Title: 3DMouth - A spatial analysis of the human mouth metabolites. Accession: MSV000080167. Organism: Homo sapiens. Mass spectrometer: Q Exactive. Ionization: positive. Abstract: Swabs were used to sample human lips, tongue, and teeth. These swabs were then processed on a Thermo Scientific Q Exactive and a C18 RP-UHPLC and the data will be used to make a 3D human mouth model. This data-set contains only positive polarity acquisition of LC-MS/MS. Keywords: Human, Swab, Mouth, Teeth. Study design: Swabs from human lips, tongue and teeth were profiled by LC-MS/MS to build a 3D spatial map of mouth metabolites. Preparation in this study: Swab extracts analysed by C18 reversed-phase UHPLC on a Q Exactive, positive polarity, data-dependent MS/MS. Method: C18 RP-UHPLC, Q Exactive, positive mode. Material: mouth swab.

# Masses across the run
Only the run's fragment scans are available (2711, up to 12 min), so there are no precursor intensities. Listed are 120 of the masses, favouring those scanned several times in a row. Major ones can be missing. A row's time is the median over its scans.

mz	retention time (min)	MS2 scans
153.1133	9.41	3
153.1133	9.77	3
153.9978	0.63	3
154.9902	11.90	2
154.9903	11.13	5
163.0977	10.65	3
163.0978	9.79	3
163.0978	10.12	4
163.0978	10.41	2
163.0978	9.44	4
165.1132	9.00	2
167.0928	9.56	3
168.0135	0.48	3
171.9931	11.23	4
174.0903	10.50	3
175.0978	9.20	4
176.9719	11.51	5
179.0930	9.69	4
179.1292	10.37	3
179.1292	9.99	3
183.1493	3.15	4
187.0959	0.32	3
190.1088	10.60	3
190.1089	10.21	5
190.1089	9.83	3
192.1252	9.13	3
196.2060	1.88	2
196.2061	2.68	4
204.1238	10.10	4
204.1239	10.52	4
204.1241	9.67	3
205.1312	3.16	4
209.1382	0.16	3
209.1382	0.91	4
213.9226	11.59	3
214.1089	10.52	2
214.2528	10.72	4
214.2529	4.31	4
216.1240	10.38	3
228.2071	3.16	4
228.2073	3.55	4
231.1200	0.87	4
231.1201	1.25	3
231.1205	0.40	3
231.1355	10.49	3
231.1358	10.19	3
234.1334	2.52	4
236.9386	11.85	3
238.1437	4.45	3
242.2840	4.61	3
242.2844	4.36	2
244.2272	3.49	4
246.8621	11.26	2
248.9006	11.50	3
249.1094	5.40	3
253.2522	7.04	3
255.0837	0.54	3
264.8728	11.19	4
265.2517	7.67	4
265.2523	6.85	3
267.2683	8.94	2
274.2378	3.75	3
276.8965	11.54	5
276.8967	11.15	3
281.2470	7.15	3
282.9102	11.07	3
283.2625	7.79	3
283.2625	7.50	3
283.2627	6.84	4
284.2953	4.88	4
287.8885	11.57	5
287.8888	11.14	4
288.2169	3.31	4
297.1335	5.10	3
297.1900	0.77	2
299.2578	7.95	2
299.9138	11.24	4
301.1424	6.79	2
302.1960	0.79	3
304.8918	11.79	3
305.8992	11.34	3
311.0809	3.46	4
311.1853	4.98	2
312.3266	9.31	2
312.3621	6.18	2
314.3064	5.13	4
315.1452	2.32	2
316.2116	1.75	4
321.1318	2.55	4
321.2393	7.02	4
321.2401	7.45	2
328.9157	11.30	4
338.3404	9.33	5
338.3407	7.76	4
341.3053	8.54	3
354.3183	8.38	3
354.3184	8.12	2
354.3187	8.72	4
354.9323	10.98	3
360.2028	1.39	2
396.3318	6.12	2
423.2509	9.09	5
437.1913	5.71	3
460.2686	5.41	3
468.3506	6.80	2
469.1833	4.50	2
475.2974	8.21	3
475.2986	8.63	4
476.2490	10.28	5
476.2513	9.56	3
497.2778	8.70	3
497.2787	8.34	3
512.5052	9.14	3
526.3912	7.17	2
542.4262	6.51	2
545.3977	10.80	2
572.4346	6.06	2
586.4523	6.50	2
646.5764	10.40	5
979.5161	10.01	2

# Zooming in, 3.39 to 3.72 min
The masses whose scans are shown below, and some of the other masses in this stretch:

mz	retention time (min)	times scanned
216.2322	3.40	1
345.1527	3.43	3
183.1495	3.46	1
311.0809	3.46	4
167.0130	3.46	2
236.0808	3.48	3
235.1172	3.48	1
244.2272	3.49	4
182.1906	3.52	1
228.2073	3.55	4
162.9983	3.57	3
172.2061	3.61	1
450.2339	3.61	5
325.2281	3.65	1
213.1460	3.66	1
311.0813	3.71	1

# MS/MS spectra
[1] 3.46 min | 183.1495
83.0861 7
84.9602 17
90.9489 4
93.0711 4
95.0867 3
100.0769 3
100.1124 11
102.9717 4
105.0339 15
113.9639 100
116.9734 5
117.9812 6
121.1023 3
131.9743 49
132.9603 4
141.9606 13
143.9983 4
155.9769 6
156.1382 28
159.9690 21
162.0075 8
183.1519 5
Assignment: Losses from the precursor: HCN to 156.1382. Ion formula probably C10H19N2O+. A better scan would help confirm this. Some main peaks are unassigned, so the spectrum may be mixed.

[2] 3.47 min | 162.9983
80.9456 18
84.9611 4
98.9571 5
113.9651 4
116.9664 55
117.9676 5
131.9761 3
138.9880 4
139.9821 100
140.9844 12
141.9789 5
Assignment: Likely inorganic or metal-containing ion. Estimated probability 0.80.

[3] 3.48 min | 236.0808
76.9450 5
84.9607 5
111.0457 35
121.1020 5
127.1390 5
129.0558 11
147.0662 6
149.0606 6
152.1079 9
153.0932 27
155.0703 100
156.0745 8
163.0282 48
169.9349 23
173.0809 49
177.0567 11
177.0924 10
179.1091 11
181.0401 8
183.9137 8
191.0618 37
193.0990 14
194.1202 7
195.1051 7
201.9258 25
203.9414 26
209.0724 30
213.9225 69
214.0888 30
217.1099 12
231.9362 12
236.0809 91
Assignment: Low-mass fragments fit 111.0457 C6H7O2+.

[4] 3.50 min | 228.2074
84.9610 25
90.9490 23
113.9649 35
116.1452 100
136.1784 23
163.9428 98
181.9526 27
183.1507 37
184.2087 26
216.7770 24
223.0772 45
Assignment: Losses from the precursor: C2H7N to 183.1507. Low-mass fragments fit 116.1452 C7H18N+.

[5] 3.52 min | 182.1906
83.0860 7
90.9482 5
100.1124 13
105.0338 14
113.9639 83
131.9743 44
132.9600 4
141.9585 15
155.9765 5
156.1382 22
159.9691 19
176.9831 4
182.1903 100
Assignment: Assigned product ions: 100.1124 C6H14N+, 83.0860 C6H11+. The ion is C12H24N+. Some main peaks are unassigned, so the spectrum may be mixed.

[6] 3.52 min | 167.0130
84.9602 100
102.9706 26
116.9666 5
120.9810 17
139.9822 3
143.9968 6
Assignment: Likely inorganic or metal-containing ion. Estimated probability 0.80.

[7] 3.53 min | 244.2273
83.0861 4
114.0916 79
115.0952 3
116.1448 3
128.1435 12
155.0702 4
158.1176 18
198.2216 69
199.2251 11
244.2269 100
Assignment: Losses from the precursor: CH2O2 to 198.2216. Ion C14H30NO2+, likely [M+H]+ of C14H29NO2; structure open. A better scan would help confirm this. Estimated probability 0.88.

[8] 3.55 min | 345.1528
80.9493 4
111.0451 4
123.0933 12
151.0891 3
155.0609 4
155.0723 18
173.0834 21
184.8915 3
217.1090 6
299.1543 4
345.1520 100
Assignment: Ion formula probably C16H25O8+. A better scan would help confirm this.

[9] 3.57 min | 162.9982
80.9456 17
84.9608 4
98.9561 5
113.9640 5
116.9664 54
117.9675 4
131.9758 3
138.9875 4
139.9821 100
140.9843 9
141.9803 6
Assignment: Likely inorganic or metal-containing ion. Estimated probability 0.80.

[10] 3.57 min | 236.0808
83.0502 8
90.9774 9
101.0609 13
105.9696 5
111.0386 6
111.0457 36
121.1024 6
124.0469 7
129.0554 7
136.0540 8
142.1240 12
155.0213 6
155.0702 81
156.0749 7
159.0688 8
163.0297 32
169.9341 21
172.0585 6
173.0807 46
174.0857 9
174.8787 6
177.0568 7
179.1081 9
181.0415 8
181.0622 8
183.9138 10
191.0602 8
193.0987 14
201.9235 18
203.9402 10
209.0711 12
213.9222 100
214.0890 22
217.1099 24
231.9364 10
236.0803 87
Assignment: Losses from the precursor: HCN to 209.0711. Low-mass fragments fit 111.0457 C6H7O2+.

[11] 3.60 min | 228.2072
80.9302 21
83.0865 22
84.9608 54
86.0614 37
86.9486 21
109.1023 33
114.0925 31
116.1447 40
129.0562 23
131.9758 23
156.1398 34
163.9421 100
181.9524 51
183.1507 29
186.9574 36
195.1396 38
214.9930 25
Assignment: Losses from the precursor: C2H7N to 183.1507. Ion formula probably C12H26N3O+. The call may need more than this one scan.

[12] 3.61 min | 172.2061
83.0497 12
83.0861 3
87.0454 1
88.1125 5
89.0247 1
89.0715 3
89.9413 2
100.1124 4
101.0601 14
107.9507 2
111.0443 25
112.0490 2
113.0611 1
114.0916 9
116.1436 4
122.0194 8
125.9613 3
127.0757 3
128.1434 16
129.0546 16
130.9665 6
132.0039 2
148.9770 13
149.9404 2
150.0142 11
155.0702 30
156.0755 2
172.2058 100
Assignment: Losses from the precursor: C4H8 to 116.1436. Ion formula probably C11H26N+. The call may need more than this one scan. Some main peaks are unassigned, so the spectrum may be mixed.

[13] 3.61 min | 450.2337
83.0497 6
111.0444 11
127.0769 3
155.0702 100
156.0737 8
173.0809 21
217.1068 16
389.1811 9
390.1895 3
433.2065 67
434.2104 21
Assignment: Losses from the precursor: NH3 to 433.2065. Peaks explained: 433.2065 C20H33O10+, 155.0702 C8H11O3+. Likely 1,4,7,14,17,20-hexaoxacyclohexacosane-8,13,21,26-tetrone, O=C1CCCCC(=O)OCCOCCOC(=O)CCCCC(=O)OCCOCCO1 (C20H32O10, [M+NH4]+). Estimated probability 0.74. Likely class: Carboxylic acids and derivatives.
Candidates for C20H32O10 [M+NH4]+, with the chance of each:
  1,4,7,14,17,20-hexaoxacyclohexacosane-8,13,21,26-tetrone, O=C1CCCCC(=O)OCCOCCOC(=O)CCCCC(=O)OCCOCCO1: 0.74
  none of these: 0.26

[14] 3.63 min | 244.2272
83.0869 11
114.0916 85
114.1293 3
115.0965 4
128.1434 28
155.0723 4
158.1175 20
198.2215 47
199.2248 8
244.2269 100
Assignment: Losses from the precursor: CH2O2 to 198.2215. Ion C14H30NO2+, likely [M+H]+ of C14H29NO2; structure open. Estimated probability 0.92. Likely class: Carboxylic acids and derivatives. A better scan would help confirm this.

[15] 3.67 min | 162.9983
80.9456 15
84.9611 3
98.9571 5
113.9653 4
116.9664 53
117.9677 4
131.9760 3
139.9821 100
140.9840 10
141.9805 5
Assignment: Likely inorganic or metal-containing ion. Estimated probability 0.80.

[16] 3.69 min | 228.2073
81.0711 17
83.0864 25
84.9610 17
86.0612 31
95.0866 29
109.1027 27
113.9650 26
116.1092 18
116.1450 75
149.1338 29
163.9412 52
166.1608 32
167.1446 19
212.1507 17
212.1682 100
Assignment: Low-mass fragments fit 166.1608 C11H20N+, 116.1450 C7H18N+, 109.1027 C8H13+, 95.0866 C7H11+, 86.0612 C4H8NO+.

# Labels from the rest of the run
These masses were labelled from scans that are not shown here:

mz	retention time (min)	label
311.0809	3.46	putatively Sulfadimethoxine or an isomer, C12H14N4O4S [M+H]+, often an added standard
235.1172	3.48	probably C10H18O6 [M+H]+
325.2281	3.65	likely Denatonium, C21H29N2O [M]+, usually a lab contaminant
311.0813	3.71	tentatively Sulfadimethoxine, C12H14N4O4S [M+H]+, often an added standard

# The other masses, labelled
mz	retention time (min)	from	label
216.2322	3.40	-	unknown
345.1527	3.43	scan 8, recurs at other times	tentatively C16H25O8+ (perhaps background, or a peak's tail)
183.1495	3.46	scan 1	tentatively C10H19N2O+ (the spectrum may be mixed)
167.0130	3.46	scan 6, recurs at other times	probably an inorganic or metal-containing ion (perhaps background, or a peak's tail)
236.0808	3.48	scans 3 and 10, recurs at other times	unknown (perhaps background, or a peak's tail)
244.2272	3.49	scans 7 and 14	probably C14H29NO2 [M+H]+
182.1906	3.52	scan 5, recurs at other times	probably C12H24N+ (the spectrum may be mixed) (perhaps background, or a peak's tail)
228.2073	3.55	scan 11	tentatively C12H26N3O+
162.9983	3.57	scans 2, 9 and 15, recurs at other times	probably an inorganic or metal-containing ion (perhaps background, or a peak's tail)
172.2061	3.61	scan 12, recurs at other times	tentatively C11H26N+ (the spectrum may be mixed) (perhaps background, or a peak's tail)
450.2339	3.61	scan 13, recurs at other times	likely 1,4,7,14,17,20-hexaoxacyclohexacosane-8,13,21,26-tetrone, C20H32O10 [M+NH4]+, usually a lab contaminant (perhaps background, or a peak's tail)
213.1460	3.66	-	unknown